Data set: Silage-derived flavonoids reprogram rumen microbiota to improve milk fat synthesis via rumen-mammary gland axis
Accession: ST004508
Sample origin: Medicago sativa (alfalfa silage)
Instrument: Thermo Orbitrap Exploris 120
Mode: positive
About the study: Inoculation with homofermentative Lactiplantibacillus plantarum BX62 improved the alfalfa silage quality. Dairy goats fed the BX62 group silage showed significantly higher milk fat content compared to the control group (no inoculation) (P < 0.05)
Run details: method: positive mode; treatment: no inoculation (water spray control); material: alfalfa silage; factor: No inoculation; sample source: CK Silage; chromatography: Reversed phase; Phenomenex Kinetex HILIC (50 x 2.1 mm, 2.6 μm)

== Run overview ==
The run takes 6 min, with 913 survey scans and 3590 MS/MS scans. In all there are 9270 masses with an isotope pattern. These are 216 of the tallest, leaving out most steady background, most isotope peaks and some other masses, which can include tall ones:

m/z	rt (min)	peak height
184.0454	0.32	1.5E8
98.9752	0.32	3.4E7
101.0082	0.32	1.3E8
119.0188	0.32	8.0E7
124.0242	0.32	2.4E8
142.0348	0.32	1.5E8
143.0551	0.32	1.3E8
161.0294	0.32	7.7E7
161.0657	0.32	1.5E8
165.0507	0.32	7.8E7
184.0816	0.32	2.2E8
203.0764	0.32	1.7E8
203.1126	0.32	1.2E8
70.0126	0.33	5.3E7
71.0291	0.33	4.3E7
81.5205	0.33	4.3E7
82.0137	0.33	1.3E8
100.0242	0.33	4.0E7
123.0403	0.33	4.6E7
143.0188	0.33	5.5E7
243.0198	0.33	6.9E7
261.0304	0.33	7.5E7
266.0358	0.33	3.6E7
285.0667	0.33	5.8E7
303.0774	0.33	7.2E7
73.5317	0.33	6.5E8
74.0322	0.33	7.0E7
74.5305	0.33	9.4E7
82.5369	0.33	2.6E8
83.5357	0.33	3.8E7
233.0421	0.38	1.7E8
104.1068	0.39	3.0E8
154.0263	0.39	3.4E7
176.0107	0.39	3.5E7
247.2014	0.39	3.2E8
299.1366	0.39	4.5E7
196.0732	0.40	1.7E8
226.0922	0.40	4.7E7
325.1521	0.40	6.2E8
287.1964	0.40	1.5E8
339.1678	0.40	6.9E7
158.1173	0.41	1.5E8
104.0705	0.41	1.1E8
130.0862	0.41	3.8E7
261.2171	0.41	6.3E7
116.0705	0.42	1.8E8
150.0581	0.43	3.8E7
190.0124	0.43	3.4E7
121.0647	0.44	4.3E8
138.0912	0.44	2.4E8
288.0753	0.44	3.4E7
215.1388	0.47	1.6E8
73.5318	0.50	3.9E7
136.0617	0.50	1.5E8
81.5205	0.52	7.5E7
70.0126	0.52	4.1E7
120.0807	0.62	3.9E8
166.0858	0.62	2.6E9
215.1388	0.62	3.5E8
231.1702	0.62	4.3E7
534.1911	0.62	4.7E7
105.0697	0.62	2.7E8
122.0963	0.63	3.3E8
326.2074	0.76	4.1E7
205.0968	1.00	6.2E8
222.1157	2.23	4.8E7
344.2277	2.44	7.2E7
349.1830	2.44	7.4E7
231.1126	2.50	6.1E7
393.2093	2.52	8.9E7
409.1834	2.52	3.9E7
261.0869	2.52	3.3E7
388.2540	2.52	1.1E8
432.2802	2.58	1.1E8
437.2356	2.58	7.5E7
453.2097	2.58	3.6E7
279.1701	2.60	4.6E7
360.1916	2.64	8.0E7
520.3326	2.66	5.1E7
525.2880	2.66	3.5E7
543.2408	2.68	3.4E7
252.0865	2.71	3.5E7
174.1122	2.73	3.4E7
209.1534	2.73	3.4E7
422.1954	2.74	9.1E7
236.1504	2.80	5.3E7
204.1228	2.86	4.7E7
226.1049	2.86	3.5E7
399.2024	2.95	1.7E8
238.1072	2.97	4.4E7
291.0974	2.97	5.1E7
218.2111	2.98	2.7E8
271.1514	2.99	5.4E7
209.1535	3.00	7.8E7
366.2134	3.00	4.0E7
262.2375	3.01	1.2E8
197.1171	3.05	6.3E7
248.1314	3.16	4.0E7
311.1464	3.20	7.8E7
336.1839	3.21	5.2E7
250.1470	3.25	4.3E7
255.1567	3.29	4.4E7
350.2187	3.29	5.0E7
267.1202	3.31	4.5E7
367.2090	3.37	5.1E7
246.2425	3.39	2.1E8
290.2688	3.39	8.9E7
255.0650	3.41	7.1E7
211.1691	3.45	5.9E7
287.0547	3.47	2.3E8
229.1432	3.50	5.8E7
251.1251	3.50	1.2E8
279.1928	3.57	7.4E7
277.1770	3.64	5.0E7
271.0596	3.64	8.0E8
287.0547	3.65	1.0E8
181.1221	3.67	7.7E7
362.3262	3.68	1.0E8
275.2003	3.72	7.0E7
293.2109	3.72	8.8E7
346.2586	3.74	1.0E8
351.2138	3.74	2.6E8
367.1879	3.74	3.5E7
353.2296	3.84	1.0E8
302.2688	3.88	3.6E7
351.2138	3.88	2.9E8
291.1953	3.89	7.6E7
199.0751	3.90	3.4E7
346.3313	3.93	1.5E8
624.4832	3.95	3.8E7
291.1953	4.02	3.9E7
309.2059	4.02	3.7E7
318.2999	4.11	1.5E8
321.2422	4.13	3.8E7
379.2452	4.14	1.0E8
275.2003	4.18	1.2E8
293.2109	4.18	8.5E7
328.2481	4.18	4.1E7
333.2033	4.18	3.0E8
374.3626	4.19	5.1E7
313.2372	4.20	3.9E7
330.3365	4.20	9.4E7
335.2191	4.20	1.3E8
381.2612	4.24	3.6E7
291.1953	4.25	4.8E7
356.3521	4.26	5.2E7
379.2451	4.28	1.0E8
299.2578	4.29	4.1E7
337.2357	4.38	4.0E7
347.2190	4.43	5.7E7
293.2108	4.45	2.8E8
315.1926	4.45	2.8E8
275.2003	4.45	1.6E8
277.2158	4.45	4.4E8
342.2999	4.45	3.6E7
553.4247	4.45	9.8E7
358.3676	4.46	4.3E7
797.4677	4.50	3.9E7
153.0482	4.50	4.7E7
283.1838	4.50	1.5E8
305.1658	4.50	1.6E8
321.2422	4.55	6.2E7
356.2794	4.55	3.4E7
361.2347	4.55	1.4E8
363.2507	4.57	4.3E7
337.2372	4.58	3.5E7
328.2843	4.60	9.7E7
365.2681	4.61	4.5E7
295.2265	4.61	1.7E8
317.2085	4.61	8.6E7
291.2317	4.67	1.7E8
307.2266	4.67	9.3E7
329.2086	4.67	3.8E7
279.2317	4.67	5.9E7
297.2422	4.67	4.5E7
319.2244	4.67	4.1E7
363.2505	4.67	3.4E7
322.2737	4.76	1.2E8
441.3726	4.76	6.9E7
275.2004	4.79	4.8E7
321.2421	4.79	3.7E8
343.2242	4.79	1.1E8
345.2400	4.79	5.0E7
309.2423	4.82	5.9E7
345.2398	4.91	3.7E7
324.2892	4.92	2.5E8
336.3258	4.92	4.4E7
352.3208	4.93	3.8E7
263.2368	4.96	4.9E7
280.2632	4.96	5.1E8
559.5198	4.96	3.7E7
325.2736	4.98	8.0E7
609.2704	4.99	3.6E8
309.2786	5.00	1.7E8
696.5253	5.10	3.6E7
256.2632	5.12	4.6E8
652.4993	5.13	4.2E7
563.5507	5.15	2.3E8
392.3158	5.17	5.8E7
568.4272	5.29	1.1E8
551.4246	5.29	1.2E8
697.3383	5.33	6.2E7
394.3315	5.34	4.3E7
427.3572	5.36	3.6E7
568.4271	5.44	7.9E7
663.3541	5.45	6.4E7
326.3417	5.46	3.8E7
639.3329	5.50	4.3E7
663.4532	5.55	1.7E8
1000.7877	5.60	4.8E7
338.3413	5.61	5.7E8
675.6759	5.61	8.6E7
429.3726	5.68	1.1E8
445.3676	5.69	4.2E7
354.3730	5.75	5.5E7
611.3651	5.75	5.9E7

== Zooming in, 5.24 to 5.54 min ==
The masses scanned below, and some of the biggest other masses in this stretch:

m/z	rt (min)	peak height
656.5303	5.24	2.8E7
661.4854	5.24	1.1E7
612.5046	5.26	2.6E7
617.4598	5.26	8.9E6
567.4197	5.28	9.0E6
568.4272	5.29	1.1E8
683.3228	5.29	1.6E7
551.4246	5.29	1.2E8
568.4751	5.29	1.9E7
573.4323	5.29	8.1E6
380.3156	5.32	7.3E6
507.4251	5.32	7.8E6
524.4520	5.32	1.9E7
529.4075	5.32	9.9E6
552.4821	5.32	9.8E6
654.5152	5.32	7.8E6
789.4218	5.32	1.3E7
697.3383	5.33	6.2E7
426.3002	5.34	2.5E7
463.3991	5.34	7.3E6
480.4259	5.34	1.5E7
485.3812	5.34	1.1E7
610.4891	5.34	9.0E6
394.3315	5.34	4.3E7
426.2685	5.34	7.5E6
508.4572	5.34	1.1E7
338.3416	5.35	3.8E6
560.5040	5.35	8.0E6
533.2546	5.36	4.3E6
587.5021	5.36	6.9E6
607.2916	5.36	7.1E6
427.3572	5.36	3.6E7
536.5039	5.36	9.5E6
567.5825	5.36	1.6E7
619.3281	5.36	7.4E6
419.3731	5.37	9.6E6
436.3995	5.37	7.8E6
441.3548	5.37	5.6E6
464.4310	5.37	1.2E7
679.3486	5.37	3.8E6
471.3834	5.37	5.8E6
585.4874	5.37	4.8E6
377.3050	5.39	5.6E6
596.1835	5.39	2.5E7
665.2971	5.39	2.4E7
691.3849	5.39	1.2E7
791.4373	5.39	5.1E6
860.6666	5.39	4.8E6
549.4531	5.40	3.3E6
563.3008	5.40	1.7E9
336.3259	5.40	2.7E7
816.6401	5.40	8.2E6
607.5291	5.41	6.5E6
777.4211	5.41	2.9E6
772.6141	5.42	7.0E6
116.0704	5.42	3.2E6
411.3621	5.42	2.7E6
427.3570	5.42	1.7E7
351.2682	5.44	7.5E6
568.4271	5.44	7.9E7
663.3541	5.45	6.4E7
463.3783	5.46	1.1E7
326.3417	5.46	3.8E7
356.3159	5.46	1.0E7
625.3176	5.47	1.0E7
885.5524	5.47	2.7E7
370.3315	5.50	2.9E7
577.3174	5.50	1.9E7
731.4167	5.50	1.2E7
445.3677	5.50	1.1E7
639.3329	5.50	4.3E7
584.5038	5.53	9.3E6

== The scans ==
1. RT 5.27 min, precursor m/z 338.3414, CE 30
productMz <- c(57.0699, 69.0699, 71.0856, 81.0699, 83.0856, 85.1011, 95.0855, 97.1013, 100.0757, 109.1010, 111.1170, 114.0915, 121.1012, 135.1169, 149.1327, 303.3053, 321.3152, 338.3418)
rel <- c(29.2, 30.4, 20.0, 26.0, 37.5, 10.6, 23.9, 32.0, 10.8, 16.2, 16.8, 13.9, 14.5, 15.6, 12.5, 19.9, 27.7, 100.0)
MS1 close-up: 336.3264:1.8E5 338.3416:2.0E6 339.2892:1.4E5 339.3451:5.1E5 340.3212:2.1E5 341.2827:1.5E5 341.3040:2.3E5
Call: Neutral losses: NH3 to 321.3152, H2O + NH3 to 303.3053. Likely formula C22H43NO ([M+H]+, ion C22H44NO+). Estimated probability 0.95. Class: Fatty Acyls.

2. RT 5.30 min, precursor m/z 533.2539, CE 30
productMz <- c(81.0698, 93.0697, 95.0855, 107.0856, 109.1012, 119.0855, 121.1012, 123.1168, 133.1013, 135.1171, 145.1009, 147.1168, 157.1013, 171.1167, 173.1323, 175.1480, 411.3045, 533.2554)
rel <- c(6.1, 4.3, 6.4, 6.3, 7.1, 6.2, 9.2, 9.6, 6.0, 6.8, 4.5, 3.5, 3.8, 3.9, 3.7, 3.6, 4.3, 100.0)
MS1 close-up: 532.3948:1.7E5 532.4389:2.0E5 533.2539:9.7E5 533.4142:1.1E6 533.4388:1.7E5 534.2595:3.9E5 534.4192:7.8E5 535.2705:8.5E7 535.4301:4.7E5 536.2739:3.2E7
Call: Small ions: 135.1171 C10H15+, 123.1168 C9H15+, 121.1012 C9H13+, 109.1012 C8H13+, 95.0855 C7H11+. Ranked ion formulas (unconfirmed): C20H41N2O14+, score 0.28. The spectrum may be mixed.

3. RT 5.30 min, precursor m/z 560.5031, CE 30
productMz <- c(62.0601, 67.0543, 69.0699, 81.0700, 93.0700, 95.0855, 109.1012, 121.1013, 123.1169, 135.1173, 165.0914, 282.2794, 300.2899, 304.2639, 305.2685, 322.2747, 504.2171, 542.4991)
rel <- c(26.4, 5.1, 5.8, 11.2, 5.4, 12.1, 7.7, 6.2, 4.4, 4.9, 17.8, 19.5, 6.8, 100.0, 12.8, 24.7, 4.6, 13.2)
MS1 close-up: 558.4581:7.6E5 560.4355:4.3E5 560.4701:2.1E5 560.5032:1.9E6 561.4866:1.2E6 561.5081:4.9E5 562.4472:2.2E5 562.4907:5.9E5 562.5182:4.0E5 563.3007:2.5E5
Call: Likely formula C36H65NO3 ([M+H]+, ion C36H66NO3+). This scan alone may not settle the call. Estimated probability 0.74.

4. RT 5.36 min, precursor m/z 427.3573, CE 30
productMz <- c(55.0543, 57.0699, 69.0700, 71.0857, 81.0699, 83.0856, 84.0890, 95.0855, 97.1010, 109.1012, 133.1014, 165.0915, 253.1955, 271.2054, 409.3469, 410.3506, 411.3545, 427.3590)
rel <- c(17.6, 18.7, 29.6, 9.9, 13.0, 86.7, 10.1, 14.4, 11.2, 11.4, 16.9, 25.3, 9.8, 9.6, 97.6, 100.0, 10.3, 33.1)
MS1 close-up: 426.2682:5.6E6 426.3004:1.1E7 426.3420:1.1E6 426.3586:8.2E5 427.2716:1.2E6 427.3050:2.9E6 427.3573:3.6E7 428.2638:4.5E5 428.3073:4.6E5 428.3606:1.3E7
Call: Neutral losses: H2O to 409.3469. Likely formula C29H46O2 ([M+H]+, ion C29H47O2+). Estimated probability 0.83. Class: Steroids and steroid derivatives.

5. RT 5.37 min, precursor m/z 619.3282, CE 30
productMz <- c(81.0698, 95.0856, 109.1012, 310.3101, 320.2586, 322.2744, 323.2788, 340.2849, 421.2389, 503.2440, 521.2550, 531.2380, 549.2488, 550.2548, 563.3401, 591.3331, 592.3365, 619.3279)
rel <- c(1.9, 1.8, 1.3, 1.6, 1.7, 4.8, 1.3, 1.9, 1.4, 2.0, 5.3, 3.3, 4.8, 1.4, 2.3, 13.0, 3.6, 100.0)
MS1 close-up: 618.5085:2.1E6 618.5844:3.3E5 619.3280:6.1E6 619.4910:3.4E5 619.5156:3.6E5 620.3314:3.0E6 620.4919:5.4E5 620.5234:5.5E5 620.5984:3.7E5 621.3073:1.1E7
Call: Neutral losses: CO to 591.3331. Small ions: 109.1012 C8H13+, 95.0856 C7H11+, 81.0698 C6H9+.

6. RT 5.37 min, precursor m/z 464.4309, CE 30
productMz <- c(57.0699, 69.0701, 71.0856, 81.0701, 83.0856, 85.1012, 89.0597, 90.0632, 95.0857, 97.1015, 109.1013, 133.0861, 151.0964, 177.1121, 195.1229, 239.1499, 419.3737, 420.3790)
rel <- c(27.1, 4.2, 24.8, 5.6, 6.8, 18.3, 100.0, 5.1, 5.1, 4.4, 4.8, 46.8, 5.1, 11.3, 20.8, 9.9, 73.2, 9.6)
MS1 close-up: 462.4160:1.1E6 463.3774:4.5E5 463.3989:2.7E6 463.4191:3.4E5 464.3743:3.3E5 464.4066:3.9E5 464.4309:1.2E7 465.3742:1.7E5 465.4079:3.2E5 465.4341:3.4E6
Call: Neutral losses: C2H7N to 419.3737. Likely formula C26H54O5 ([M+NH4]+, ion C26H58NO5+). Estimated probability 0.77. Class: Organooxygen compounds.
Possible structures for C26H54O5 [M+NH4]+ (probability):
  44% 2-[2-[2-(2-octadecoxyethoxy)ethoxy]ethoxy]ethanol, CCCCCCCCCCCCCCCCCCOCCOCCOCCOCCO
  56% other

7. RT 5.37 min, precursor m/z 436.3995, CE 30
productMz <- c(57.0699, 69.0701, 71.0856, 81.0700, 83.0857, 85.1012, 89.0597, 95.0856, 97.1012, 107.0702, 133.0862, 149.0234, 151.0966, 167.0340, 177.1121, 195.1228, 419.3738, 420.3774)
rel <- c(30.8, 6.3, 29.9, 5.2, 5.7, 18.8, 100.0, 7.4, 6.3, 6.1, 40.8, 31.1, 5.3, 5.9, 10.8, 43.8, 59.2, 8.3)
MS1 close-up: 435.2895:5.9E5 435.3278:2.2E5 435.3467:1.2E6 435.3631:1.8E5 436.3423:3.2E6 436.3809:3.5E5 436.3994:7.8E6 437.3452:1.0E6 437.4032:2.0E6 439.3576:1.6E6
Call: Neutral losses: NH3 to 419.3738. Tentatively 2-[2-[2-(2-hexadecoxyethoxy)ethoxy]ethoxy]ethanol, CCCCCCCCCCCCCCCCOCCOCCOCCOCCO or a related isomer (C24H50O5, [M+NH4]+). Estimated probability 0.52. Class: Organooxygen compounds.
Possible structures for C24H50O5 [M+NH4]+ (probability):
  43% 2-[2-[2-(2-hexadecoxyethoxy)ethoxy]ethoxy]ethanol, CCCCCCCCCCCCCCCCOCCOCCOCCOCCO
  57% other

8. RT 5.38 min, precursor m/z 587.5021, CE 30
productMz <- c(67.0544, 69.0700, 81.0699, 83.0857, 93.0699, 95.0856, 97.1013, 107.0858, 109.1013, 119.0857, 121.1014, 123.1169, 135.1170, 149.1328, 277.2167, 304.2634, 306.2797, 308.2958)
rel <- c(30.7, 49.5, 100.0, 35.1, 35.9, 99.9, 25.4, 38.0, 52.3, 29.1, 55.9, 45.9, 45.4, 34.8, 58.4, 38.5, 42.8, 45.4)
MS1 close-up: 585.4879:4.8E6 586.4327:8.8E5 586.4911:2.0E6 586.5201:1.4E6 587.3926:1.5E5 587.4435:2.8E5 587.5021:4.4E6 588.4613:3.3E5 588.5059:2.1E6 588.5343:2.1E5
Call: Tentative composition C38H67O4+.

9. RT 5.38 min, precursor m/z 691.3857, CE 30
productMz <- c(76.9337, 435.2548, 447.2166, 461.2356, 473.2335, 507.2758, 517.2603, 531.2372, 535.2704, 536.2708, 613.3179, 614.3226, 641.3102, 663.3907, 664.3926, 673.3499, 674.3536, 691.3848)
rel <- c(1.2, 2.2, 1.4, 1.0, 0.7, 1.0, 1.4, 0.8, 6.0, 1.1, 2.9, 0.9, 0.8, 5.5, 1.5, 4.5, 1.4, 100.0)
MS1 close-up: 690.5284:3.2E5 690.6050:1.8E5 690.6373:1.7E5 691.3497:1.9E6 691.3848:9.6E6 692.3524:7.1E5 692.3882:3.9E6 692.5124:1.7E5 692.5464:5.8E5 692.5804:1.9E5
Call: Neutral losses: CO to 663.3907.

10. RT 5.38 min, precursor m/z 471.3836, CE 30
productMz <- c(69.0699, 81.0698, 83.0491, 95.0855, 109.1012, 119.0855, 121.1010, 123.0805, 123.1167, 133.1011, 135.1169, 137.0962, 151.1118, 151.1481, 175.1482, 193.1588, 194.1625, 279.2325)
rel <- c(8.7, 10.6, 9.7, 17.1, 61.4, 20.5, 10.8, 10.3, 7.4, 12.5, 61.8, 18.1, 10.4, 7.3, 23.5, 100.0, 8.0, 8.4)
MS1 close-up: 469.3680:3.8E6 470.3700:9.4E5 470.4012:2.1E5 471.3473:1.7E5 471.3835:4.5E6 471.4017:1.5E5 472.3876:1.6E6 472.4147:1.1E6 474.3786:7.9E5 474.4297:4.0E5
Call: Tentative composition C31H51O3+. Estimated probability 0.53.

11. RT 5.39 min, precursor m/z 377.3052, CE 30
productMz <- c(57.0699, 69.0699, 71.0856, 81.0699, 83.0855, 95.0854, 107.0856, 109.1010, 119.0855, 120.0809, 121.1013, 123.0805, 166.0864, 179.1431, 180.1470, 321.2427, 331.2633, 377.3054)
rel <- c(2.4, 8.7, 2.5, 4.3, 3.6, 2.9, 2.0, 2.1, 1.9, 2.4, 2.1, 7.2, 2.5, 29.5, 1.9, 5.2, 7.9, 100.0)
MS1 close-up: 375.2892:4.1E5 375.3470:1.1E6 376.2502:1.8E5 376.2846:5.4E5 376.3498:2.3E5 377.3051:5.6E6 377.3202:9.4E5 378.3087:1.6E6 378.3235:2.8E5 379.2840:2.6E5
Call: Neutral losses: C2H6O to 331.2633, C4H8 to 321.2427. Likely formula C24H40O3 ([M+H]+, ion C24H41O3+). Estimated probability 0.84. Class: Fatty Acyls.
Possible structures for C24H40O3 [M+H]+ (probability):
  16% CCCCCc1oc(C=CCCCCCCCCC(=O)OCC)c(C)c1C (in silico)
  84% other

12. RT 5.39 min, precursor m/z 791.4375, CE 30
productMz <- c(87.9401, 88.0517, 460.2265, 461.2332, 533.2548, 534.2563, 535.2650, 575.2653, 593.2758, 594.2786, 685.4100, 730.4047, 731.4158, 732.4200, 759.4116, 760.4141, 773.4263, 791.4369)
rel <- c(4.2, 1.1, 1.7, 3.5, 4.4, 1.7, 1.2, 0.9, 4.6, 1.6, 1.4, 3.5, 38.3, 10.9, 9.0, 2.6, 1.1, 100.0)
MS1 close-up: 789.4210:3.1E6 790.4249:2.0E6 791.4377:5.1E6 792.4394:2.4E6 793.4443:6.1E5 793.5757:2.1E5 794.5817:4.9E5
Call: Neutral losses: CH4O to 759.4116, C2H4O2 to 731.4158.

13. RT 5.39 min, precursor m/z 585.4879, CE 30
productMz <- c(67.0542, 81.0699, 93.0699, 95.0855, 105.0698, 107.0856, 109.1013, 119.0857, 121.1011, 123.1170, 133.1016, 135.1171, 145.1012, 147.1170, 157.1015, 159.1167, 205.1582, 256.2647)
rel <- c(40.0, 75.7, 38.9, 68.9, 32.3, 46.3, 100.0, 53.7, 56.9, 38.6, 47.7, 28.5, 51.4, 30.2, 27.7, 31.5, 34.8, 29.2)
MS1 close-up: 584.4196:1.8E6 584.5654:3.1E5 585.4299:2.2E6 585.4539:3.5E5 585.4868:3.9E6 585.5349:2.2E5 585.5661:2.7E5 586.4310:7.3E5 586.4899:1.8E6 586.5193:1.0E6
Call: Tentative composition C38H65O4+. Estimated probability 0.53.

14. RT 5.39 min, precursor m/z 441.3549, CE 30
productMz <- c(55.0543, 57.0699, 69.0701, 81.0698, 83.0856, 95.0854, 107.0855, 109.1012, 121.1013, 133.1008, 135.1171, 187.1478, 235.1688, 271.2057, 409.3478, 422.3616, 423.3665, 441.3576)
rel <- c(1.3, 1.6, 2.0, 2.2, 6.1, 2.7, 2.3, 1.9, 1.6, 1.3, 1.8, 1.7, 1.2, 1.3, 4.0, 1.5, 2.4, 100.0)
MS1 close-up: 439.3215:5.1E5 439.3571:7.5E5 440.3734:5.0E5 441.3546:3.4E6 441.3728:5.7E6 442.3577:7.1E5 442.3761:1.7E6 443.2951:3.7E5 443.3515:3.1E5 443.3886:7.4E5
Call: Comes out with scan 7, and the two masses fit one molecule, C24H50O5, as [M+NH4]+ there and [M+Na]+ here. That would make the ion C24H50NaO5+.

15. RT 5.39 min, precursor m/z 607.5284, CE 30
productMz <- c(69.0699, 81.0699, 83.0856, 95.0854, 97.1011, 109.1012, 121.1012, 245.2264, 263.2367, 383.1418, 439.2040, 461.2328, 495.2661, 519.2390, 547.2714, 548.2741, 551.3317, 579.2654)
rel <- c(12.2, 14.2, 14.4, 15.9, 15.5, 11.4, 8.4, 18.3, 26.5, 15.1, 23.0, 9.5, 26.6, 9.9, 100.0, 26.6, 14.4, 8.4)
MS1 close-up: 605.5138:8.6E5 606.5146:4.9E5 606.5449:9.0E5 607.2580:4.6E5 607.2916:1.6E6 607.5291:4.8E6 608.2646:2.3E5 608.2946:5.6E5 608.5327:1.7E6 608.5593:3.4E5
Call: Small ions: 97.1011 C7H13+, 95.0854 C7H11+, 83.0856 C6H11+, 81.0699 C6H9+, 69.0699 C5H9+.

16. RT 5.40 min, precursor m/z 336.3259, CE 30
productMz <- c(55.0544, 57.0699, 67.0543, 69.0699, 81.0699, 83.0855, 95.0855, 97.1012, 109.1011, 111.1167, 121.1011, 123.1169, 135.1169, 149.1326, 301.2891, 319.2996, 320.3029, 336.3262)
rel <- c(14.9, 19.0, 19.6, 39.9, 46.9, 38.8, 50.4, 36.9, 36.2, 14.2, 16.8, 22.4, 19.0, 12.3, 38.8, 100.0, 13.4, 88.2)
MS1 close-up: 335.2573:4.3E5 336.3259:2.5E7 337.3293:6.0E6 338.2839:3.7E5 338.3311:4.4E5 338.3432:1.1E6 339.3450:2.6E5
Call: Neutral losses: NH3 to 319.2996, H2O + NH3 to 301.2891. Tentatively the lipid FA 22:2 amide (C22H41NO, [M+H]+). Estimated probability 0.91.

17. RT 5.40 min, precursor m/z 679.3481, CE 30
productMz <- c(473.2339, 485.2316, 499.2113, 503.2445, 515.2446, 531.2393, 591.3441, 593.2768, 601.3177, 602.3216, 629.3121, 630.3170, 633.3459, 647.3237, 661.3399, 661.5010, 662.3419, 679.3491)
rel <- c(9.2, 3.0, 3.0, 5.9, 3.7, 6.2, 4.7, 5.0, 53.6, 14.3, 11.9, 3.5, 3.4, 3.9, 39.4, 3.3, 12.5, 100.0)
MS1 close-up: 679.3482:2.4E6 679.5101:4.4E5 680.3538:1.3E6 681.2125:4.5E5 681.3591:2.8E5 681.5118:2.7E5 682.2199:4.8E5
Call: Likely formula C40H46N4O6 ([M+H]+, ion C40H47N4O6+). Estimated probability 0.90. Class: Tetrapyrroles and derivatives.

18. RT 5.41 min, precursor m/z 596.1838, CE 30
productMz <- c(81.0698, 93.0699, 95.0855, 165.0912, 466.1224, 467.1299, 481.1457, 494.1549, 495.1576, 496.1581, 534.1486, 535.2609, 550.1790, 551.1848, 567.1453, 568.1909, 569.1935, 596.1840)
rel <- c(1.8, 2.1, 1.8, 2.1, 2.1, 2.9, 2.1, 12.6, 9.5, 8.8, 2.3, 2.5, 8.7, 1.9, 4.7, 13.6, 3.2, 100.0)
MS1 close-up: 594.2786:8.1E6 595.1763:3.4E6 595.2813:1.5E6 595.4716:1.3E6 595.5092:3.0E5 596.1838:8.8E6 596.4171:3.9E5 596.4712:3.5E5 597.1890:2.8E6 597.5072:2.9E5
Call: Neutral losses: CH2O2 to 550.1790. Small ions: 165.0912 C10H13O2+, 95.0855 C7H11+, 93.0699 C7H9+, 81.0698 C6H9+.

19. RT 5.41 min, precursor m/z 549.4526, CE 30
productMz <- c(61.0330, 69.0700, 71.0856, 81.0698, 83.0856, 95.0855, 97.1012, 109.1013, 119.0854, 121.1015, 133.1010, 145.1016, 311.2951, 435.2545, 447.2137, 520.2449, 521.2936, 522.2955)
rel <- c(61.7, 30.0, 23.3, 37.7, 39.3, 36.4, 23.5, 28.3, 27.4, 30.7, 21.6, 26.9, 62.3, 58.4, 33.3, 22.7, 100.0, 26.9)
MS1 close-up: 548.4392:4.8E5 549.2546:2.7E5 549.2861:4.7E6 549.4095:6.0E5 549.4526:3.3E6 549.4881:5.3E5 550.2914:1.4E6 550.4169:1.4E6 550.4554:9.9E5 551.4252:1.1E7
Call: Small ions: 121.1015 C9H13+, 95.0855 C7H11+, 83.0856 C6H11+, 81.0698 C6H9+, 69.0700 C5H9+. The spectrum may be mixed.

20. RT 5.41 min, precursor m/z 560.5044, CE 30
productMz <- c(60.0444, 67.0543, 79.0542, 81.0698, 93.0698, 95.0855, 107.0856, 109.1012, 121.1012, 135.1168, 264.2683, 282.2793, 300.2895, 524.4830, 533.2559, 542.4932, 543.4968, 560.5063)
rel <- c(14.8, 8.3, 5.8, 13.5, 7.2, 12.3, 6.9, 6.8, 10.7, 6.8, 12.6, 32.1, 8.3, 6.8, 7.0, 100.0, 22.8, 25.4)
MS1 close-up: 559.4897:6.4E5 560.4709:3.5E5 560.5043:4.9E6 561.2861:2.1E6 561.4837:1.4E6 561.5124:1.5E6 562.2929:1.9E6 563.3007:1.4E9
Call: Neutral losses: H2O to 542.4932. Likely formula C36H65NO3 ([M+H]+, ion C36H66NO3+). Estimated probability 0.80.

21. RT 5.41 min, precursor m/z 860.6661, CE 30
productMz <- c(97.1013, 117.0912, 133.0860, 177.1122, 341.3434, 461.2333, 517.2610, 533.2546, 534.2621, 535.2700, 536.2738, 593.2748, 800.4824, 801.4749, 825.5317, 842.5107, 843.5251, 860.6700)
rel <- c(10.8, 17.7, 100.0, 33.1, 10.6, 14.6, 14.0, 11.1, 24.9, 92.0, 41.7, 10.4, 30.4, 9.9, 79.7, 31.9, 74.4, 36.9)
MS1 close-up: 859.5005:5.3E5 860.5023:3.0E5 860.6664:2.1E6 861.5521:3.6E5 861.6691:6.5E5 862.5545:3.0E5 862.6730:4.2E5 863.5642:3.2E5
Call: Small ions: 133.0860 C6H13O3+, 117.0912 C6H13O2+, 97.1013 C7H13+. Often a marker: 133.0860 (polyethylene glycol unit); isomers are possible.

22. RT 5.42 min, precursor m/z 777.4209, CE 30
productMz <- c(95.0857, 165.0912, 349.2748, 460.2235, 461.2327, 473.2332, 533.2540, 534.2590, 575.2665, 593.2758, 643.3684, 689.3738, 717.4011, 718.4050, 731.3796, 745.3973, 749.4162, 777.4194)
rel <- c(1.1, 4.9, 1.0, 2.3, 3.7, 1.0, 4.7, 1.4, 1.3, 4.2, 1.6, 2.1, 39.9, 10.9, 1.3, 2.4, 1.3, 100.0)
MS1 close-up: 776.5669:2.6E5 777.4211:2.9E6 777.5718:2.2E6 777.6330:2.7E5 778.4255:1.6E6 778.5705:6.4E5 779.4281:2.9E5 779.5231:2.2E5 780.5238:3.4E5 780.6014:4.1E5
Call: Neutral losses: C2H4O2 to 717.4011. Small ions: 165.0912 C10H13O2+.

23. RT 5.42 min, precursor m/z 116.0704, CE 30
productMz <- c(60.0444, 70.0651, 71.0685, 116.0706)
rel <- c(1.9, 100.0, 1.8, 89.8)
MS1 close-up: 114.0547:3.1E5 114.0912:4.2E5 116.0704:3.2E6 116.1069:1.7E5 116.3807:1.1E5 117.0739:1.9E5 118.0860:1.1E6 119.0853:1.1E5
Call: Neutral losses: CH2O2 to 70.0651. Likely formula C5H9NO2 ([M+H]+, ion C5H10NO2+). Estimated probability 0.77. Class: Carboxylic acids and derivatives.
Possible structures for C5H9NO2 [M+H]+ (probability):
  34% Proline, O=C(O)C1CCCN1
  66% other

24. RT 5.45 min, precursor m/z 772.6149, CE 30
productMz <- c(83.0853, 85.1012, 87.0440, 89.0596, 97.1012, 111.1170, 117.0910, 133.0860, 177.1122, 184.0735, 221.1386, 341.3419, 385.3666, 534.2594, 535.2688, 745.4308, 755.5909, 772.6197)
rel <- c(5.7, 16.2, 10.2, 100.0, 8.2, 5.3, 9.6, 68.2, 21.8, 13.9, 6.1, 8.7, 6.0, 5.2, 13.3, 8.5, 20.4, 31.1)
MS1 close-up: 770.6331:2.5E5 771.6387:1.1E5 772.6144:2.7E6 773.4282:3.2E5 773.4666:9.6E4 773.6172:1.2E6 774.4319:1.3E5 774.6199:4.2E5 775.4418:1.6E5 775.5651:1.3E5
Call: Likely formula C40H82O12 ([M+NH4]+, ion C40H86NO12+). Estimated probability 0.95. Class: Organooxygen compounds.
Possible structures for C40H82O12 [M+NH4]+ (probability):
  51% CCCCCCCCCCCCCCCCCCOCCOCCOCCOCCOCCOCCOCCOCCOCCOCCOCCO
  49% other

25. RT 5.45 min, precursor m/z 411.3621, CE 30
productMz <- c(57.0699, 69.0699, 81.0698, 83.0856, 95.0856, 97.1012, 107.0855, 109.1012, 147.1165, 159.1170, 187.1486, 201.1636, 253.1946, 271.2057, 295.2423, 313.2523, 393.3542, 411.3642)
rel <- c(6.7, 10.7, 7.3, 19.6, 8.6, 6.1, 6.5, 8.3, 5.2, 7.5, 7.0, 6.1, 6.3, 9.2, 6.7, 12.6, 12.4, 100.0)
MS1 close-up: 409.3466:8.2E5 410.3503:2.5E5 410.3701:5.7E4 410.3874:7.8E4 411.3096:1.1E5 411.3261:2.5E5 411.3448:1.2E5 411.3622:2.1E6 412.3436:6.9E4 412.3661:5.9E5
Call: Ion formula C29H47O+; adduct and structure open. Estimated probability 1.00. Class: Steroids and steroid derivatives.
Possible structures for C29H46O [M+H]+ (probability):
  11% 7-dehydroporiferasterol, CCC(C=CC(C)C1CCC2C3=CC=C4CC(O)CCC4(C)C3CCC21C)C(C)C
  89% other

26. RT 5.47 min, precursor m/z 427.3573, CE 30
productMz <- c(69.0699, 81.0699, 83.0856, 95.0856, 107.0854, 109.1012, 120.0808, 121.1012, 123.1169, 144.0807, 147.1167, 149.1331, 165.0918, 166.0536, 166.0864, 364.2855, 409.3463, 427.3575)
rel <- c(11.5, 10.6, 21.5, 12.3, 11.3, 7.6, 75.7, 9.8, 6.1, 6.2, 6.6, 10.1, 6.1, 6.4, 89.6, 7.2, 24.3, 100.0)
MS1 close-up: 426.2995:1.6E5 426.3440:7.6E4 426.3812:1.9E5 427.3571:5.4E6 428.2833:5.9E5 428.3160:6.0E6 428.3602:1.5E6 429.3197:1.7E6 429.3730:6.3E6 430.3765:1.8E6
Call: Neutral losses: H2O to 409.3463. Small ions: 166.0864 C9H12NO2+, 120.0808 C8H10N+, 95.0856 C7H11+, 83.0856 C6H11+, 69.0699 C5H9+. Often a marker: 120.0808 (phenylalanine immonium); isomers are possible.

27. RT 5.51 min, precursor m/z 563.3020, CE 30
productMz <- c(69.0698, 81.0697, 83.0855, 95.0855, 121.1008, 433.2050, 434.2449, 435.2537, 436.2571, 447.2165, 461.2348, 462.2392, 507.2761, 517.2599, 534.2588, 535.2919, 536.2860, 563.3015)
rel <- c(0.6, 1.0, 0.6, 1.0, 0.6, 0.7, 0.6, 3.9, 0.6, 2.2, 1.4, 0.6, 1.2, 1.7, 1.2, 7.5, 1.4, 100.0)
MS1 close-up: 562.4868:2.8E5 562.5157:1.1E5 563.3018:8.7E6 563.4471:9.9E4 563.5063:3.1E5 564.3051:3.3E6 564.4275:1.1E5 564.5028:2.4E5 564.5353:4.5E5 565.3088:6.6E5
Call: Neutral losses: C2H6O to 517.2599. Small ions: 121.1008 C9H13+, 95.0855 C7H11+, 83.0855 C6H11+, 81.0697 C6H9+, 69.0698 C5H9+.

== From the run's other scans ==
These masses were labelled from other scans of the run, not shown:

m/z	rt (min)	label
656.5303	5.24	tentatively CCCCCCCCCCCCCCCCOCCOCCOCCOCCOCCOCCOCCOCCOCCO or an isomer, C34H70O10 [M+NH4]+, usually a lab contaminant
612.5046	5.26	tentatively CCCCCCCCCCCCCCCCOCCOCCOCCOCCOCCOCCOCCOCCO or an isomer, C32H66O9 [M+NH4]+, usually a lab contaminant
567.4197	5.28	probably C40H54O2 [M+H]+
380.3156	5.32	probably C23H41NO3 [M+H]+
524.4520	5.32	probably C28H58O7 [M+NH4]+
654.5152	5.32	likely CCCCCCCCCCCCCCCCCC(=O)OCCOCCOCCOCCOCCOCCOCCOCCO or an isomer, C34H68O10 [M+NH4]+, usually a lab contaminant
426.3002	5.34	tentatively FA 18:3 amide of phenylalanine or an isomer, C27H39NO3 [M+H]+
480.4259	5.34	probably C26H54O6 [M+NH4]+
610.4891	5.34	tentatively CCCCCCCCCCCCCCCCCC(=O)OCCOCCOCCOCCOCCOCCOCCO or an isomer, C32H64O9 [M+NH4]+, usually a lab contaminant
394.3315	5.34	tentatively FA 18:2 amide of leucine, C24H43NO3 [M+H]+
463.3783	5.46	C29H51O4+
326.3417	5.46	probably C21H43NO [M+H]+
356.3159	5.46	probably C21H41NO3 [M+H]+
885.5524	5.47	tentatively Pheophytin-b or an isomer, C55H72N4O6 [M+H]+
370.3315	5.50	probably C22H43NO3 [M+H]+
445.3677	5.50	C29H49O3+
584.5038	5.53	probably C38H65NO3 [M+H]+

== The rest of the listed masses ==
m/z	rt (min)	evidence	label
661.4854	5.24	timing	probably [M+Na]+ of the molecule that gives 656.5303 (tentatively CCCCCCCCCCCCCCCCOCCOCCOCCOCCOCCOCCOCCOCCOCCO or an isomer), usually a lab contaminant
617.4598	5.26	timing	probably [M+Na]+ of the molecule that gives 612.5046 (tentatively CCCCCCCCCCCCCCCCOCCOCCOCCOCCOCCOCCOCCOCCO or an isomer), usually a lab contaminant
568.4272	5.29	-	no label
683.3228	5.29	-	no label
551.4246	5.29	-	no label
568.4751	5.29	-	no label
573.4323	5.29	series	likely a PEG-type polymer or detergent, in a series with steps of C2H4O
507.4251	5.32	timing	probably [M+H]+ of the molecule that gives 524.4520 (C28H58O7)
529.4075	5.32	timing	probably [M+Na]+ of the molecule that gives 524.4520 (C28H58O7)
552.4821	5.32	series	likely a PEG-type polymer or detergent, in a series with steps of C2H4O
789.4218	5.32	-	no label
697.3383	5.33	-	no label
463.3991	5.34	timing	probably [M+H]+ of the molecule that gives 480.4259 (C26H54O6)
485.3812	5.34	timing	probably [M+Na]+ of the molecule that gives 480.4259 (C26H54O6)
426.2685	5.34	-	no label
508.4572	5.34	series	likely a PEG-type polymer or detergent, in a series with steps of C2H4O
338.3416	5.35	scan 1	probably C22H43NO [M+H]+
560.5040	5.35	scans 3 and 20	probably C36H65NO3 [M+H]+
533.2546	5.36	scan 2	no label
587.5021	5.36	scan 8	tentatively C38H67O4+
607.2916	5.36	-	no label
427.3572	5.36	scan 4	probably C29H46O2 [M+H]+
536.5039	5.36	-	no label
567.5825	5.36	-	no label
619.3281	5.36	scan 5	no label
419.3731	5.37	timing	probably [M+H]+ of the molecule that gives 436.3995 (C24H50O5), usually a lab contaminant
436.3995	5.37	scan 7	tentatively 2-[2-[2-(2-hexadecoxyethoxy)ethoxy]ethoxy]ethanol or an isomer, C24H50O5 [M+NH4]+, usually a lab contaminant
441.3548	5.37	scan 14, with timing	probably [M+Na]+ of the molecule that gives 436.3995 (C24H50O5), usually a lab contaminant
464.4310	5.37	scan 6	probably C26H54O5 [M+NH4]+, in a PEG-type series, so probably a contaminant
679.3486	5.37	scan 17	probably C40H46N4O6 [M+H]+
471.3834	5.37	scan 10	tentatively C31H51O3+
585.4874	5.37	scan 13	tentatively C38H65O4+
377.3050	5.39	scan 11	probably C24H40O3 [M+H]+
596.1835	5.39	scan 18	no label
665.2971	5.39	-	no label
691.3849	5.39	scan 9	no label
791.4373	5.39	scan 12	no label
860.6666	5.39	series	likely a PEG-type polymer or detergent, in a series with steps of C2H4O
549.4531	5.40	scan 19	no label
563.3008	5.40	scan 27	no label
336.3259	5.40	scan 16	tentatively FA 22:2 amide, C22H41NO [M+H]+, usually a lab contaminant
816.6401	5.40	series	likely a PEG-type polymer or detergent, in a series with steps of C2H4O
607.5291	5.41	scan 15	no label
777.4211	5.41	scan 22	no label
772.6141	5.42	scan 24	probably C40H82O12 [M+NH4]+, in a PEG-type series, so probably a contaminant
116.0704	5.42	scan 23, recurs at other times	probably C5H9NO2 [M+H]+ (perhaps background, or a peak's tail)
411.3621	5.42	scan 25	C29H47O+
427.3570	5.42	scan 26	no label
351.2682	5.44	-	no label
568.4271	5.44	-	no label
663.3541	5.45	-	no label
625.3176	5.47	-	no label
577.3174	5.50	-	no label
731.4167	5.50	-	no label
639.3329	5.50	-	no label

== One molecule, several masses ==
- At 5.24 min, 2 masses probably come from one molecule, tentatively CCCCCCCCCCCCCCCCOCCOCCOCCOCCOCCOCCOCCOCCOCCO or an isomer (C34H70O10), usually a lab contaminant: 656.5303 [M+NH4]+ and 661.4854 [M+Na]+.
- At 5.26 min, 2 masses probably come from one molecule, tentatively CCCCCCCCCCCCCCCCOCCOCCOCCOCCOCCOCCOCCOCCO or an isomer (C32H66O9), usually a lab contaminant: 612.5046 [M+NH4]+ and 617.4598 [M+Na]+.
- At 5.32 min, 3 masses probably come from one molecule, C28H58O7: 524.4520 [M+NH4]+, 507.4251 [M+H]+ and 529.4075 [M+Na]+.
- At 5.34 min, 3 masses probably come from one molecule, C26H54O6: 480.4259 [M+NH4]+, 463.3991 [M+H]+ and 485.3812 [M+Na]+.
- At 5.37 min, 3 masses probably come from one molecule, tentatively 2-[2-[2-(2-hexadecoxyethoxy)ethoxy]ethoxy]ethanol or an isomer (C24H50O5), usually a lab contaminant: 436.3995 [M+NH4]+, 419.3731 [M+H]+ and 441.3548 [M+Na]+.